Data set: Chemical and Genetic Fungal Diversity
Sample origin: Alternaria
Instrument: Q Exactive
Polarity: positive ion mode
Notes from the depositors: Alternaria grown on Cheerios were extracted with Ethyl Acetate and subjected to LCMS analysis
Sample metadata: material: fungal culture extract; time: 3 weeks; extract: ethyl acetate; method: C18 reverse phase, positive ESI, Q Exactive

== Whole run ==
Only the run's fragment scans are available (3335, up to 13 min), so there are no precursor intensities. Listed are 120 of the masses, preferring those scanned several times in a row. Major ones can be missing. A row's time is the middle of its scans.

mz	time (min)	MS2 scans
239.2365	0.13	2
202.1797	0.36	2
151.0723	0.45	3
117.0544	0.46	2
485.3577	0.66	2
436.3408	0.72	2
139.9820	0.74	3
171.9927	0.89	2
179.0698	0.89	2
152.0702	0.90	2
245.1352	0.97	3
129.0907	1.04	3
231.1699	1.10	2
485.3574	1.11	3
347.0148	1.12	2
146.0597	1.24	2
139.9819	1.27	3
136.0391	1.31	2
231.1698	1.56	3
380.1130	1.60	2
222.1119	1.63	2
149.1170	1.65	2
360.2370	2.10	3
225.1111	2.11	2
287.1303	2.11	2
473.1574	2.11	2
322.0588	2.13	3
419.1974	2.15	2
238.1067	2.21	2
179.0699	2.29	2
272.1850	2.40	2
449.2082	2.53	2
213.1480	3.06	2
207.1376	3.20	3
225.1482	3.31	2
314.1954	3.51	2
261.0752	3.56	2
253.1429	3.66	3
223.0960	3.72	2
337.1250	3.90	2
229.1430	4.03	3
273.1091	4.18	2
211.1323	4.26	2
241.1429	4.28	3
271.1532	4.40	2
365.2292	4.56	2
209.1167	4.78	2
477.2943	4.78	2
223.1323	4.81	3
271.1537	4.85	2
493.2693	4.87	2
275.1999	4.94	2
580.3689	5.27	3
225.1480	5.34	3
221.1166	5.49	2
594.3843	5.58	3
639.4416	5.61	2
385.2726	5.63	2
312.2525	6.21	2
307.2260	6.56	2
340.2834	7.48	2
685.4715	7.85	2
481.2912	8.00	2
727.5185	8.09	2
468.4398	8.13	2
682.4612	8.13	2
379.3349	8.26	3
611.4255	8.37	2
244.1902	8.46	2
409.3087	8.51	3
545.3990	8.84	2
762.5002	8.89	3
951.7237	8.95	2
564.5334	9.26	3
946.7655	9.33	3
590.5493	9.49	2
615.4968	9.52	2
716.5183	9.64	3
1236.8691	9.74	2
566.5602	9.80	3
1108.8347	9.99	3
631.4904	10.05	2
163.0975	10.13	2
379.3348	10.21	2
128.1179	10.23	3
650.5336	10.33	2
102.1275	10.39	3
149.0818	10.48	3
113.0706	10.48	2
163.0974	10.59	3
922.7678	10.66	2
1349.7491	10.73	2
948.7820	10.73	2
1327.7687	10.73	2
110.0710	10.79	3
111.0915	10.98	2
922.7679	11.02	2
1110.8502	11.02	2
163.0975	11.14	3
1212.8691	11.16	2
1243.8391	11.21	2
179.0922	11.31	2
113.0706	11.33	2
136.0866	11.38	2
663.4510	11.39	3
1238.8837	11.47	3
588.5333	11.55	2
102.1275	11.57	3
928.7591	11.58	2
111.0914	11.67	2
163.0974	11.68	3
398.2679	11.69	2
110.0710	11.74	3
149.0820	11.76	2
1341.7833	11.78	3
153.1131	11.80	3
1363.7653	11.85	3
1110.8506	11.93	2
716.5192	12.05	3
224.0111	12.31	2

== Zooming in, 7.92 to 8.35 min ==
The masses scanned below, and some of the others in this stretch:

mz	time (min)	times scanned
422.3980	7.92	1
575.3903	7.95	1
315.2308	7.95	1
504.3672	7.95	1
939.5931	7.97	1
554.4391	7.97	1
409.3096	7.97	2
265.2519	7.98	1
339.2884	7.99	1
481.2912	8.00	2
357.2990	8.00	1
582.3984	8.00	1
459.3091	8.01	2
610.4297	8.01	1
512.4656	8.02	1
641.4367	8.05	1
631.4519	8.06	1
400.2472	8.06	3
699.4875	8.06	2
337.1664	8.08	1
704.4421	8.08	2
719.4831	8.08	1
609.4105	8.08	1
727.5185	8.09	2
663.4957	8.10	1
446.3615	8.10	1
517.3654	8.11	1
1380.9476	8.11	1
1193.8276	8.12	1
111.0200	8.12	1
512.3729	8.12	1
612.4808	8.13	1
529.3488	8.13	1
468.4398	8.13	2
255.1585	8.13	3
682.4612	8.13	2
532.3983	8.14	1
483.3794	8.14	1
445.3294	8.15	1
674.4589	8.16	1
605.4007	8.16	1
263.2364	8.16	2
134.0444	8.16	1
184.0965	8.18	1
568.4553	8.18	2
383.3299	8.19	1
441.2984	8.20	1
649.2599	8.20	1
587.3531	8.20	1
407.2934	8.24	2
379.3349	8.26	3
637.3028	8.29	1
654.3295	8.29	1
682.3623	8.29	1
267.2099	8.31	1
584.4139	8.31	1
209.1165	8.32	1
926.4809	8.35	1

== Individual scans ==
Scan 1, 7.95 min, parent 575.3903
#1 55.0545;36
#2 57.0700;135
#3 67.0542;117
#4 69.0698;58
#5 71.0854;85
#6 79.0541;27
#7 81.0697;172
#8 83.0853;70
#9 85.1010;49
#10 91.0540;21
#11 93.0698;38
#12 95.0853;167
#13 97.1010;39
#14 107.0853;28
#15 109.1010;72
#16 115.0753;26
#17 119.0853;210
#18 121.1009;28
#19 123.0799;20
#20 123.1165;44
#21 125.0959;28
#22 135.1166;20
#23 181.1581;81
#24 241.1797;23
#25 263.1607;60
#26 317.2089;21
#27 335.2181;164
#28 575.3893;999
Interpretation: By mass alone: 135.1166 C10H15+, 125.0959 C8H13O+, 123.1165 C9H15+, 123.0799 C8H11O+, 121.1009 C9H13+, 119.0853 C9H11+, 115.0753 C6H11O2+, 109.1010 C8H13+, 107.0853 C8H11+, 97.1010 C7H13+, 95.0853 C7H11+, 93.0698 C7H9+, 91.0540 C7H7+, 85.1010 C6H13+, 83.0853 C6H11+, 81.0697 C6H9+, 79.0541 C6H7+, 71.0854 C5H11+, 69.0698 C5H9+, 67.0542 C5H7+, 57.0700 C4H9+, 55.0545 C4H7+. Candidate ion formulas, none certain: C32H56NaO7+ 0.31. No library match.

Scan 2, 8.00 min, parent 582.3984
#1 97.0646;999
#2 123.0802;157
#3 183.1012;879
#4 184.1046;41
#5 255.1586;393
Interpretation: Ion formula probably C32H56NO8+. Confidence 0.67.
Structure candidates for C32H52O8 [M+NH4]+, most likely first: CC(CO)CCC(O)C(C)C1C(OC2OCC(O)C(O)C2O)CC2C3CCC4=CC(=O)CCC4(C)C3CCC21C 0.11; CC(CCC(O)C(C)(O)C1CCC2C3CCC4=CC(=O)CCC4(C)C3CCC21C)COC1OCC(O)C(O)C1O 0.06; not listed 0.83
Annotated peaks: m/z 97.0646 C6H9O+; m/z 123.0802 C8H11O+; m/z 183.1012 C10H15O3+; m/z 255.1586 C14H23O4+

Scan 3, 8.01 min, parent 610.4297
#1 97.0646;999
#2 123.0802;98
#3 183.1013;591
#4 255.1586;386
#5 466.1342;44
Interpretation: Ion formula probably C34H60NO8+. Confidence 0.76.
Annotated peaks: m/z 97.0646 C6H9O+; m/z 123.0802 C8H11O+; m/z 183.1013 C10H15O3+; m/z 255.1586 C14H23O4+

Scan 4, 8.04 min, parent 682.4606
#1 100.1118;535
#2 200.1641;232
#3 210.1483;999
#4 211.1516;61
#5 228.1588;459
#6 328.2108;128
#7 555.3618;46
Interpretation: Level 2: Enniatin A | C36H63N3O9 | [M+H]+ | CCC(C)C1C(=O)OC(C(C)C)C(=O)N(C)C(C(C)CC)C(=O)OC(C(C)C)C(=O)N(C)C(C(C)CC)C(=O)OC(C(C)C)C(=O)N1C Isomers are not excluded. Compound class: Organic acids and derivatives > Peptidomimetics.
Annotated peaks: m/z 100.1118 C6H14N+; m/z 200.1641 C11H22NO2+; m/z 210.1483 C12H20NO2+; m/z 228.1588 C12H22NO3+; m/z 328.2108 C17H30NO5+; m/z 555.3618 C29H51N2O8+

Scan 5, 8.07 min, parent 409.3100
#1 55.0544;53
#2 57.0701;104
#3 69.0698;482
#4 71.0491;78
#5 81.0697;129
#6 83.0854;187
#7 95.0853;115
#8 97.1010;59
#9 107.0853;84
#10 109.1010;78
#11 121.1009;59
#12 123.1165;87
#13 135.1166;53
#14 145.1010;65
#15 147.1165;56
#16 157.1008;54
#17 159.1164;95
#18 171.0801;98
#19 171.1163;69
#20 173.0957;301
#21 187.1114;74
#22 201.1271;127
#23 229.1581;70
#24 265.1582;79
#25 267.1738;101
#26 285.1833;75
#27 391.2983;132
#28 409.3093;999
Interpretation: The ion is C28H41O2+. Confidence 0.93.
Annotated peaks: m/z 55.0544 C4H7+; m/z 57.0701 C4H9+; m/z 69.0698 C5H9+; m/z 71.0491 C4H7O+; m/z 81.0697 C6H9+; m/z 83.0854 C6H11+; m/z 95.0853 C7H11+; m/z 97.1010 C7H13+; m/z 107.0853 C8H11+; m/z 109.1010 C8H13+; m/z 121.1009 C9H13+; m/z 123.1165 C9H15+; m/z 135.1166 C10H15+; m/z 145.1010 C11H13+; m/z 147.1165 C11H15+; m/z 157.1008 C12H13+; m/z 159.1164 C12H15+; m/z 171.0801 C12H11O+; m/z 171.1163 C13H15+; m/z 173.0957 C12H13O+; m/z 187.1114 C13H15O+; m/z 201.1271 C14H17O+; m/z 229.1581 C16H21O+; m/z 265.1582 C19H21O+; m/z 267.1738 C19H23O+; m/z 285.1833 C19H25O2+; m/z 391.2983 C28H39O+ loss of H2O; m/z 409.3093 C28H41O2+ precursor

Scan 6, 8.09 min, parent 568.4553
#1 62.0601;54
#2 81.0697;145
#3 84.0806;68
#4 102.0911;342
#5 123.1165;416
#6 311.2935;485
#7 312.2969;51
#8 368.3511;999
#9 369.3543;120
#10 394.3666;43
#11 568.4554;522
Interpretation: The ion is C33H62NO6+. Confidence 0.99. Likely class: Fatty Acyls.
Annotated peaks: m/z 62.0601 C2H8NO+; m/z 81.0697 C6H9+; m/z 84.0806 C5H10N+; m/z 102.0911 C5H12NO+; m/z 123.1165 C9H15+; m/z 311.2935 C20H39O2+; m/z 368.3511 C23H46NO2+; m/z 394.3666 C25H48NO2+; m/z 568.4554 C33H62NO6+ precursor

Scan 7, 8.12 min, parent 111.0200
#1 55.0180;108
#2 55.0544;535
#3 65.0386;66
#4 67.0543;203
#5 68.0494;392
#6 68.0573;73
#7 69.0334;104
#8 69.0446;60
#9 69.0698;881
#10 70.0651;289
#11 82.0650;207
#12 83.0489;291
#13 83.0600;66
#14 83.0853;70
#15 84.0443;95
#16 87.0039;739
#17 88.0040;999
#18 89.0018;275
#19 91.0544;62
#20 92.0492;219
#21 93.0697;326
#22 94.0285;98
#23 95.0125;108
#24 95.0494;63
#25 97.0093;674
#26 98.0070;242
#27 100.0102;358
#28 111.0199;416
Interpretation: By mass alone: 55.0180 C3H3O+. No confident formula. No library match.

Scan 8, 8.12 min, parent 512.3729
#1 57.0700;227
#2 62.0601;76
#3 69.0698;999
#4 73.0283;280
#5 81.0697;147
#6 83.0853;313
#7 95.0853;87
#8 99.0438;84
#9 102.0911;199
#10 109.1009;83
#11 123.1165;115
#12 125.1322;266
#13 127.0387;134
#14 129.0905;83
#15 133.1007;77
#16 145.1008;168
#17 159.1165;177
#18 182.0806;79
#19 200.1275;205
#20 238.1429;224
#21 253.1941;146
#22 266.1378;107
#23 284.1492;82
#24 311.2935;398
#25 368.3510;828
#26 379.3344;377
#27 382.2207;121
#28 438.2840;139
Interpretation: Ion formula probably C32H50NO4+. A better scan would help confirm this. Confidence 0.76.
Structure candidates for C32H49NO4 [M+H]+, most likely first: 1-(ergostan-3beta-yl)-aspartate, CC(C)C(C)C=CC(C)C1CCC2C3=CC=C4CC(OC(=O)C(N)CC(=O)O)CCC4(C)C3CCC21C 0.18; not listed 0.82
Annotated peaks: m/z 57.0700 C4H9+; m/z 62.0601 C2H8NO+; m/z 69.0698 C5H9+; m/z 73.0283 C3H5O2+; m/z 81.0697 C6H9+; m/z 83.0853 C6H11+; m/z 95.0853 C7H11+; m/z 99.0438 C5H7O2+; m/z 102.0911 C5H12NO+; m/z 109.1009 C8H13+; m/z 123.1165 C9H15+; m/z 125.1322 C9H17+; m/z 127.0387 C6H7O3+; m/z 129.0905 C7H13O2+; m/z 133.1007 C10H13+; m/z 145.1008 C11H13+; m/z 159.1165 C12H15+; m/z 182.0806 C9H12NO3+; m/z 200.1275 C10H18NO3+; m/z 238.1429 C13H20NO3+; m/z 253.1941 C19H25+; m/z 266.1378 C14H20NO4+; m/z 311.2935 C20H39O2+; m/z 379.3344 C28H43+

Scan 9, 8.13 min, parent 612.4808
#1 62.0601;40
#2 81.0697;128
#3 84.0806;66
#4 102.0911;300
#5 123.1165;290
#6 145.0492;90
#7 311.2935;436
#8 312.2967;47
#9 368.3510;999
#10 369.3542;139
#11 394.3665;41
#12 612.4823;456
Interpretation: Ion formula probably C35H66NO7+. Confidence 0.62.
Structure candidates for C35H65NO7 [M+H]+, most likely first: CCCCCCCCCCCCCCCCCC(=O)OCCN1C(C)(C)CC(OC(=O)CCC(=O)OCCO)CC1(C)C (in silico) 0.20; not listed 0.80
Annotated peaks: m/z 62.0601 C2H8NO+; m/z 81.0697 C6H9+; m/z 84.0806 C5H10N+; m/z 102.0911 C5H12NO+; m/z 123.1165 C9H15+; m/z 145.0492 C6H9O4+; m/z 311.2935 C20H39O2+; m/z 368.3510 C23H46NO2+; m/z 394.3665 C25H48NO2+; m/z 612.4823 C35H66NO7+ precursor

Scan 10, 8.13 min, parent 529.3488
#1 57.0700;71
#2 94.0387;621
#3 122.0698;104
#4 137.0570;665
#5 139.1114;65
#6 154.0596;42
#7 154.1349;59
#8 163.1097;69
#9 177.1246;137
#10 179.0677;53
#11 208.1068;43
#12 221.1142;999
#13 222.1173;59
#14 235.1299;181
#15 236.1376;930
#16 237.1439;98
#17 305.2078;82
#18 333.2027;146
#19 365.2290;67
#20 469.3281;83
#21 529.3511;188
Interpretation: Ion formula probably C32H49O6+. A better scan would help confirm this. Some main peaks are unassigned, so the spectrum may be mixed.

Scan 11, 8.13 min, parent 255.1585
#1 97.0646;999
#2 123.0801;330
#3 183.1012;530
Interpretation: Ion formula probably C14H23O4+. Confidence 0.84.
Annotated peaks: m/z 97.0646 C6H9O+; m/z 123.0801 C8H11O+; m/z 183.1012 C10H15O3+ loss of C4H8O

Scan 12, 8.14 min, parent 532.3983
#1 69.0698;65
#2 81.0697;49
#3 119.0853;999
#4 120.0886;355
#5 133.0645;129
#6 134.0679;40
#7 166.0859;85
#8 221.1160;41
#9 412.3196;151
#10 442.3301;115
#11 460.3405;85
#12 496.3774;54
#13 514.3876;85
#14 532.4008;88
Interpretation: C32H54NO5+; most likely C32H53NO5 as [M+H]+. No structure assigned. Confidence 0.78.
Annotated peaks: m/z 69.0698 C5H9+; m/z 81.0697 C6H9+; m/z 119.0853 C9H11+; m/z 133.0645 C9H9O+; m/z 166.0859 C9H12NO2+; m/z 221.1160 C13H17O3+; m/z 412.3196 C27H42NO2+; m/z 442.3301 C28H44NO3+ loss of C4H10O2; m/z 460.3405 C28H46NO4+ loss of C4H8O; m/z 496.3774 C32H50NO3+ loss of 2 H2O; m/z 514.3876 C32H52NO4+ loss of H2O; m/z 532.4008 C32H54NO5+ precursor

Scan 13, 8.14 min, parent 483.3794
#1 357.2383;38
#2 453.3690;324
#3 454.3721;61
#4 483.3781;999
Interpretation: Ion formula probably C30H52NaO3+. A better scan would help confirm this. Confidence 0.83.
Structure candidates for C30H52O3 [M+Na]+, most likely first: Protopanaxadiol, CC(C)=CCCC(C)(O)C1CCC2(C)C1C(O)CC1C3(C)CCC(O)C(C)(C)C3CCC12C 0.13; not listed 0.87
Annotated peaks: m/z 357.2383 C21H34NaO3+; m/z 453.3690 C29H50NaO2+ loss of CH2O; m/z 483.3781 C30H52NaO3+ precursor

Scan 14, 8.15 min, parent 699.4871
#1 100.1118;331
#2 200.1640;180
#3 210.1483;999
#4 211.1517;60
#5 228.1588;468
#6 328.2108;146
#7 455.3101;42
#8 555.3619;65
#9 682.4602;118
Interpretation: Elutes with scan 4, and the two masses fit one molecule, C36H63N3O9, as [M+H]+ there and [M+NH4]+ here. Enniatin A, C36H63N3O9, [M+NH4]+, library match (level 2). SMILES CCC(C)C1C(=O)OC(C(C)C)C(=O)N(C)C(C(C)CC)C(=O)OC(C(C)C)C(=O)N(C)C(C(C)CC)C(=O)OC(C(C)C)C(=O)N1C No standard was run, so an isomer is possible. Belongs to Organic acids and derivatives / Peptidomimetics.
Annotated peaks: m/z 100.1118 C6H14N+; m/z 200.1640 C11H22NO2+; m/z 210.1483 C12H20NO2+; m/z 228.1588 C12H22NO3+; m/z 328.2108 C17H30NO5+; m/z 455.3101 C24H43N2O6+; m/z 555.3619 C29H51N2O8+; m/z 682.4602 C36H64N3O9+ loss of NH3

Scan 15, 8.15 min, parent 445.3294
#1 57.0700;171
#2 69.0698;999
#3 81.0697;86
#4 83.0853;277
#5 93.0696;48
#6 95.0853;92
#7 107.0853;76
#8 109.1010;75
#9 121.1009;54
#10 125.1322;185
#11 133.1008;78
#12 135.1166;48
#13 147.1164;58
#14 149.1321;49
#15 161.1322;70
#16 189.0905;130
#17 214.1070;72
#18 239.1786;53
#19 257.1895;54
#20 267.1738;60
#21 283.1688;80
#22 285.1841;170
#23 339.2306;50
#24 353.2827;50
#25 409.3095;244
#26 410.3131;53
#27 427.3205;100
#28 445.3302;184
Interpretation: The ion is C28H45O4+. Confidence 1.00.
Annotated peaks: m/z 57.0700 C4H9+; m/z 69.0698 C5H9+; m/z 81.0697 C6H9+; m/z 83.0853 C6H11+; m/z 93.0696 C7H9+; m/z 95.0853 C7H11+; m/z 107.0853 C8H11+; m/z 109.1010 C8H13+; m/z 121.1009 C9H13+; m/z 125.1322 C9H17+; m/z 133.1008 C10H13+; m/z 135.1166 C10H15+; m/z 147.1164 C11H15+; m/z 149.1321 C11H17+; m/z 161.1322 C12H17+; m/z 189.0905 C12H13O2+; m/z 239.1786 C18H23+; m/z 257.1895 C18H25O+; m/z 285.1841 C19H25O2+; m/z 353.2827 C25H37O+ loss of C3H8O3; m/z 409.3095 C28H41O2+ loss of 2 H2O; m/z 427.3205 C28H43O3+ loss of H2O; m/z 445.3302 C28H45O4+ precursor

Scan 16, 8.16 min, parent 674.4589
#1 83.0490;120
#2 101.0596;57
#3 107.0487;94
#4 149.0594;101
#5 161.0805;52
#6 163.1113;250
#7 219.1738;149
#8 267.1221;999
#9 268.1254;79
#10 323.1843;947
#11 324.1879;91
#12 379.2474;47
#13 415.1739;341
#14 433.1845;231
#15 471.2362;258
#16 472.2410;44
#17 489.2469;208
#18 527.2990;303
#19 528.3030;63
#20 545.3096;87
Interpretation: Likely CC(C)(C)c1cc(CCC(=O)OCC(CO)(CO)COC(=O)CCc2cc(C(C)(C)C)c(O)c(C(C)(C)C)c2)cc(C(C)(C)C)c1O (C39H60O8, [M+NH4]+). Confidence 0.76. Likely class: Benzene and substituted derivatives.
Structure candidates for C39H60O8 [M+NH4]+, most likely first: CC(C)(C)c1cc(CCC(=O)OCC(CO)(CO)COC(=O)CCc2cc(C(C)(C)C)c(O)c(C(C)(C)C)c2)cc(C(C)(C)C)c1O 0.76; not listed 0.24
Annotated peaks: m/z 83.0490 C5H7O+; m/z 101.0596 C5H9O2+; m/z 107.0487 C7H7O+ hydroxybenzyl; m/z 149.0594 C9H9O2+; m/z 161.0805 C7H13O4+; m/z 163.1113 C11H15O+; m/z 219.1738 C15H23O+; m/z 267.1221 C14H19O5+; m/z 323.1843 C18H27O5+; m/z 379.2474 C22H35O5+; m/z 433.1845 C23H29O8+; m/z 489.2469 C27H37O8+; m/z 545.3096 C31H45O8+

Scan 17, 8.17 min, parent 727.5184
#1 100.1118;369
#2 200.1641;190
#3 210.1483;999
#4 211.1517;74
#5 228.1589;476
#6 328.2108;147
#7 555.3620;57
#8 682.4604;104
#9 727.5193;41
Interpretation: Ion formula probably C38H71N4O9+. Confidence 0.59.
Annotated peaks: m/z 100.1118 C6H14N+; m/z 200.1641 C11H22NO2+; m/z 210.1483 C12H20NO2+; m/z 228.1589 C12H22NO3+; m/z 328.2108 C17H30NO5+; m/z 555.3620 C29H51N2O8+; m/z 682.4604 C36H64N3O9+ loss of C2H7N; m/z 727.5193 C38H71N4O9+ precursor

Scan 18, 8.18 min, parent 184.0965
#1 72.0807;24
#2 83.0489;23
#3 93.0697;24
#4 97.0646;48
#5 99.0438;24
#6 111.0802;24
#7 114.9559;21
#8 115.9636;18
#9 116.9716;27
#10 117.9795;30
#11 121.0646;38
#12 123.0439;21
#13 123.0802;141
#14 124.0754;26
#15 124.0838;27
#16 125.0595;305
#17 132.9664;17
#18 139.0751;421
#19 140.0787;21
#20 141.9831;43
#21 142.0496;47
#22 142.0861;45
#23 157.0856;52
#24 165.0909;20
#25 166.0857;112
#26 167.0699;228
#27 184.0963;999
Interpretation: C9H14NO3+; most likely C9H13NO3 as [M+H]+. No structure assigned. Confidence 0.90.
Structure candidates for C9H13NO3 [M+H]+, most likely first: 3-Aipta, CC(=O)C1=C(O)C(C(C)C)NC1=O 0.15; not listed 0.85
Annotated peaks: m/z 72.0807 C4H10N+; m/z 83.0489 C5H7O+; m/z 93.0697 C7H9+ loss of C2H5NO3; m/z 97.0646 C6H9O+ loss of C3H5NO2; m/z 99.0438 C5H7O2+ loss of C4H7NO; m/z 111.0802 C7H11O+ loss of C2H3NO2; m/z 121.0646 C8H9O+ loss of CH5NO2; m/z 123.0439 C7H7O2+ loss of C2H7NO; m/z 123.0802 C8H11O+ loss of CH3NO2; m/z 124.0754 C7H10NO+ loss of C2H4O2; m/z 125.0595 C7H9O2+ loss of C2H5NO; m/z 139.0751 C8H11O2+ loss of CH3NO; m/z 142.0496 C6H8NO3+ loss of C3H6; m/z 142.0861 C7H12NO2+ loss of C2H2O; m/z 157.0856 C8H13O3+ loss of HCN; m/z 166.0857 C9H12NO2+ loss of H2O; m/z 167.0699 C9H11O3+ loss of NH3; m/z 184.0963 C9H14NO3+ precursor

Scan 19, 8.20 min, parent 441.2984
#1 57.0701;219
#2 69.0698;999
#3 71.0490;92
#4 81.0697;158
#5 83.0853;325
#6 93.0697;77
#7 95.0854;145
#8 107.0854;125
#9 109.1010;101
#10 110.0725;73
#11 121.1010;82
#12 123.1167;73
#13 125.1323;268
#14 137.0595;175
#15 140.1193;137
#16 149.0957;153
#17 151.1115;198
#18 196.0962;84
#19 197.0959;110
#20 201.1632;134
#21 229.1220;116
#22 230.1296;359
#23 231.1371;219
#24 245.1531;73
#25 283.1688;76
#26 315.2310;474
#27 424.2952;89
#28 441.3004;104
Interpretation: The ion is C28H41O4+. Confidence 0.94.
Annotated peaks: m/z 57.0701 C4H9+; m/z 69.0698 C5H9+; m/z 71.0490 C4H7O+; m/z 81.0697 C6H9+; m/z 83.0853 C6H11+; m/z 93.0697 C7H9+; m/z 95.0854 C7H11+; m/z 107.0854 C8H11+; m/z 109.1010 C8H13+; m/z 121.1010 C9H13+; m/z 123.1167 C9H15+; m/z 125.1323 C9H17+; m/z 137.0595 C8H9O2+; m/z 149.0957 C10H13O+; m/z 151.1115 C10H15O+; m/z 197.0959 C14H13O+; m/z 201.1632 C15H21+; m/z 229.1220 C15H17O2+; m/z 230.1296 C15H18O2+•; m/z 231.1371 C15H19O2+; m/z 245.1531 C16H21O2+; m/z 283.1688 C19H23O2+; m/z 315.2310 C21H31O2+; m/z 441.3004 C28H41O4+ precursor

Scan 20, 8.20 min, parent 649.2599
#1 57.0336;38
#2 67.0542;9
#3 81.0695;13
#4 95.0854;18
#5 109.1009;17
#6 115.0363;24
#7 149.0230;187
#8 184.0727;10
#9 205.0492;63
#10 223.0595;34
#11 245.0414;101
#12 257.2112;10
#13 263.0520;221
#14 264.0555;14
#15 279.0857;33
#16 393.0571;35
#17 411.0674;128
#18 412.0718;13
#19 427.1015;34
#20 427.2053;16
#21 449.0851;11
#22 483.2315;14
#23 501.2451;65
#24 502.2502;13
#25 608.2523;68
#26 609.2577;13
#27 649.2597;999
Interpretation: C34H42NaO11+; most likely C34H42O11 as [M+Na]+. No structure assigned. Confidence 0.77.
Annotated peaks: m/z 57.0336 C3H5O+; m/z 67.0542 C5H7+; m/z 81.0695 C6H9+; m/z 95.0854 C7H11+; m/z 109.1009 C8H13+; m/z 115.0363 C3H8NaO3+; m/z 149.0230 C8H5O3+; m/z 205.0492 C11H9O4+; m/z 223.0595 C11H11O5+; m/z 245.0414 C11H10NaO5+; m/z 257.2112 C15H29O3+; m/z 263.0520 C11H12NaO6+; m/z 279.0857 C14H15O6+; m/z 393.0571 C19H14NaO8+; m/z 411.0674 C19H16NaO9+; m/z 427.1015 C22H19O9+; m/z 427.2053 C32H27O+; m/z 501.2451 C26H38NaO8+; m/z 649.2597 C34H42NaO11+ precursor

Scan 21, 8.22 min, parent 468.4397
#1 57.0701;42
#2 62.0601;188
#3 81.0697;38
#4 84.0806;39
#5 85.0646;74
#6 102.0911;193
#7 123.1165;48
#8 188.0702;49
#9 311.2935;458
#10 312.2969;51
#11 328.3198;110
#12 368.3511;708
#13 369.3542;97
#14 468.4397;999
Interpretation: [M+H]+ of C29H57NO3; probably CCCCCCCCCCCCCCCCCC(=O)OCCN1C(C)(C)CC(O)CC1(C)C or a near isomer. Confidence 0.71. Likely class: Fatty Acyls.
Annotated peaks: m/z 57.0701 C4H9+; m/z 62.0601 C2H8NO+; m/z 81.0697 C6H9+; m/z 84.0806 C5H10N+; m/z 85.0646 C5H9O+; m/z 102.0911 C5H12NO+; m/z 123.1165 C9H15+; m/z 311.2935 C20H39O2+; m/z 328.3198 C20H42NO2+; m/z 368.3511 C23H46NO2+; m/z 468.4397 C29H58NO3+ precursor

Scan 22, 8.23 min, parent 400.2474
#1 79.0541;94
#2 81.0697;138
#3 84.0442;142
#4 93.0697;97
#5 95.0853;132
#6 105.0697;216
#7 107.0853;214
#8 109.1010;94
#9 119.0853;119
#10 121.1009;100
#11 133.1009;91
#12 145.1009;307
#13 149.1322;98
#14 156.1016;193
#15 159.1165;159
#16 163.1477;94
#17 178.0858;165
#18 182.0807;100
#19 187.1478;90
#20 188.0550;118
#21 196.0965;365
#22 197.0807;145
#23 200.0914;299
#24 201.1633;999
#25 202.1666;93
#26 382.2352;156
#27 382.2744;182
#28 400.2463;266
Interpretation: C24H34NO4+; most likely C24H33NO4 as [M+H]+. No structure assigned. Confidence 0.98.
Structure candidates for C24H33NO4 [M+H]+, most likely first: CC=CC=CC1C=CC2CC(C)CCC2C1(C)C(=O)C1C(=O)NC(C(C)O)C1=O 0.17; CC=CC=CC1C=CC2CC(C)CCC2C1(C)C(=O)C1=C(O)C(CO)N(C)C1=O (in silico) 0.07; not listed 0.76
Annotated peaks: m/z 79.0541 C6H7+; m/z 81.0697 C6H9+; m/z 84.0442 C4H6NO+; m/z 93.0697 C7H9+; m/z 95.0853 C7H11+; m/z 105.0697 C8H9+; m/z 107.0853 C8H11+; m/z 109.1010 C8H13+; m/z 119.0853 C9H11+; m/z 121.1009 C9H13+; m/z 133.1009 C10H13+; m/z 145.1009 C11H13+; m/z 149.1322 C11H17+; m/z 156.1016 C8H14NO2+; m/z 159.1165 C12H15+; m/z 163.1477 C12H19+; m/z 178.0858 C10H12NO2+; m/z 182.0807 C9H12NO3+; m/z 187.1478 C14H19+; m/z 196.0965 C10H14NO3+; m/z 197.0807 C10H13O4+; m/z 200.0914 C9H14NO4+; m/z 201.1633 C15H21+; m/z 400.2463 C24H34NO4+ precursor

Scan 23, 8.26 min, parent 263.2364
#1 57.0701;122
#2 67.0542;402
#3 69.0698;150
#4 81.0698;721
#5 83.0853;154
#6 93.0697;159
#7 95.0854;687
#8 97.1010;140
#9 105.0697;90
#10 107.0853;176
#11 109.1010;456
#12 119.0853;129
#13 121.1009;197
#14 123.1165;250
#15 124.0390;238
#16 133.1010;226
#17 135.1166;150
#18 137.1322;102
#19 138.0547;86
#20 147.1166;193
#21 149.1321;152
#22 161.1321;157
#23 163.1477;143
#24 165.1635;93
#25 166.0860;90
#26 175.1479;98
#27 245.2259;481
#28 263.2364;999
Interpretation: The ion is C18H31O+. Confidence 1.00. Likely class: Fatty Acyls.
Annotated peaks: m/z 57.0701 C4H9+; m/z 67.0542 C5H7+; m/z 69.0698 C5H9+; m/z 81.0698 C6H9+; m/z 83.0853 C6H11+; m/z 93.0697 C7H9+; m/z 95.0854 C7H11+; m/z 97.1010 C7H13+; m/z 105.0697 C8H9+; m/z 107.0853 C8H11+; m/z 109.1010 C8H13+; m/z 119.0853 C9H11+; m/z 121.1009 C9H13+; m/z 123.1165 C9H15+; m/z 133.1010 C10H13+; m/z 135.1166 C10H15+; m/z 137.1322 C10H17+; m/z 147.1166 C11H15+; m/z 149.1321 C11H17+; m/z 161.1321 C12H17+; m/z 163.1477 C12H19+; m/z 165.1635 C12H21+ loss of C6H10O; m/z 175.1479 C13H19+ loss of C5H12O; m/z 245.2259 C18H29+ loss of H2O; m/z 263.2364 C18H31O+ precursor

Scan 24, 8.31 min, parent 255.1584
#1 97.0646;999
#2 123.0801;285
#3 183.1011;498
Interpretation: Ion formula probably C14H23O4+. Confidence 0.84.
Annotated peaks: m/z 97.0646 C6H9O+; m/z 123.0801 C8H11O+; m/z 183.1011 C10H15O3+ loss of C4H8O

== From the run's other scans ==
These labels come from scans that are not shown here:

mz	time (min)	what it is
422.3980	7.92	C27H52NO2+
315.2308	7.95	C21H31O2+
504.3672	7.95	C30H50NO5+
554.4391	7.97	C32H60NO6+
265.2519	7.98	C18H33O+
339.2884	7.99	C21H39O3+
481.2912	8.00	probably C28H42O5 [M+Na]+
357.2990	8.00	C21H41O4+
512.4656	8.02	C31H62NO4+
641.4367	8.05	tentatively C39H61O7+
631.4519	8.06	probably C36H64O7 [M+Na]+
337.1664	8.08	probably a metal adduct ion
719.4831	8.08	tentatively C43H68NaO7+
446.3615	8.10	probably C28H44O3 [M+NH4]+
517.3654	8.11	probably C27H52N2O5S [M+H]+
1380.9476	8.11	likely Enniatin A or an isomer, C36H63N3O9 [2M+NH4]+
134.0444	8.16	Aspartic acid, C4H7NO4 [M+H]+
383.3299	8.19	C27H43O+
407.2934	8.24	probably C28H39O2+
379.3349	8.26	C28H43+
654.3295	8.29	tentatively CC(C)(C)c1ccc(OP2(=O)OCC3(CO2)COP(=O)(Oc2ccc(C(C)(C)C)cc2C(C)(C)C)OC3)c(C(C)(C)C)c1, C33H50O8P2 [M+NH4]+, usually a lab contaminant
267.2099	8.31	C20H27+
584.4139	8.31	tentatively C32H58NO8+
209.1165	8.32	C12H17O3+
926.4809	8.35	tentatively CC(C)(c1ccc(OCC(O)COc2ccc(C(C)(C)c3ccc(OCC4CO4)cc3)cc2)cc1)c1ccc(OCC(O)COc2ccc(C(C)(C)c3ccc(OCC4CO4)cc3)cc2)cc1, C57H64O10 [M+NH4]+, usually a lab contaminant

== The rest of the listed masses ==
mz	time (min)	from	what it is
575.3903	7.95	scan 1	not assigned
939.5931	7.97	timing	probably [2M+Na]+ of the molecule that gives 481.2912 (C28H42O5)
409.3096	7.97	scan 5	C28H41O2+
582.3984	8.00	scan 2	tentatively C32H56NO8+
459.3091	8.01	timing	probably [M+H]+ of the molecule that gives 481.2912 (C28H42O5)
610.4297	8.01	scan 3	tentatively C34H60NO8+
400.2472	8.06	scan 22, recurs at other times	probably C24H33NO4 [M+H]+ (perhaps background, or a peak's tail)
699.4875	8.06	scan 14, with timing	probably [M+NH4]+ of the molecule that gives 682.4612 (putatively Enniatin A or an isomer)
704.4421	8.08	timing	probably [M+Na]+ of the molecule that gives 682.4612 (putatively Enniatin A or an isomer)
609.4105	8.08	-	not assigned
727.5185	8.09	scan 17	tentatively C38H71N4O9+
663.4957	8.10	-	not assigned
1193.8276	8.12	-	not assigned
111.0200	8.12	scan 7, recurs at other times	not assigned (perhaps background, or a peak's tail)
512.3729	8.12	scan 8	tentatively C32H50NO4+
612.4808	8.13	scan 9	tentatively C35H66NO7+
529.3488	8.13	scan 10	tentatively C32H49O6+ (the spectrum may be mixed)
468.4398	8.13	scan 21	likely CCCCCCCCCCCCCCCCCC(=O)OCCN1C(C)(C)CC(O)CC1(C)C or an isomer, C29H57NO3 [M+H]+, usually a lab contaminant
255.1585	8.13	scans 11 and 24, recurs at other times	tentatively C14H23O4+ (perhaps background, or a peak's tail)
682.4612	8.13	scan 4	putatively Enniatin A or an isomer, C36H63N3O9 [M+H]+
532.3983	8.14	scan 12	probably C32H53NO5 [M+H]+
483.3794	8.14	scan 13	tentatively C30H52NaO3+
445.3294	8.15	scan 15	C28H45O4+
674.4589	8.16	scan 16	likely CC(C)(C)c1cc(CCC(=O)OCC(CO)(CO)COC(=O)CCc2cc(C(C)(C)C)c(O)c(C(C)(C)C)c2)cc(C(C)(C)C)c1O, C39H60O8 [M+NH4]+, usually a lab contaminant
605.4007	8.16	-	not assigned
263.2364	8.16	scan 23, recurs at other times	C18H31O+ (perhaps background, or a peak's tail)
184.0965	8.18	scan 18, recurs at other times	probably C9H13NO3 [M+H]+ (perhaps background, or a peak's tail)
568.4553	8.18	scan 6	C33H62NO6+
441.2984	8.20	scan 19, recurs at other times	C28H41O4+ (perhaps background, or a peak's tail)
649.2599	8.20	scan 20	probably C34H42O11 [M+Na]+
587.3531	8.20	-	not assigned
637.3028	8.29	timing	probably [M+H]+ of the molecule that gives 654.3295 (C33H50O8P2), usually a lab contaminant
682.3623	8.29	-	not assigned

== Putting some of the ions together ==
- At 8.00 min, 3 masses probably come from one molecule, C28H42O5: 481.2912 [M+Na]+, 459.3091 [M+H]+ and 939.5931 [2M+Na]+.
- At 8.13 min, 3 masses probably come from one molecule, putatively Enniatin A or an isomer (C36H63N3O9): 682.4612 [M+H]+, 704.4421 [M+Na]+ and 699.4875 [M+NH4]+.
- At 8.29 min, 2 masses probably come from one molecule, tentatively CC(C)(C)c1ccc(OP2(=O)OCC3(CO2)COP(=O)(Oc2ccc(C(C)(C)C)cc2C(C)(C)C)OC3)c(C(C)(C)C)c1 (C33H50O8P2), usually a lab contaminant: 654.3295 [M+NH4]+ and 637.3028 [M+H]+.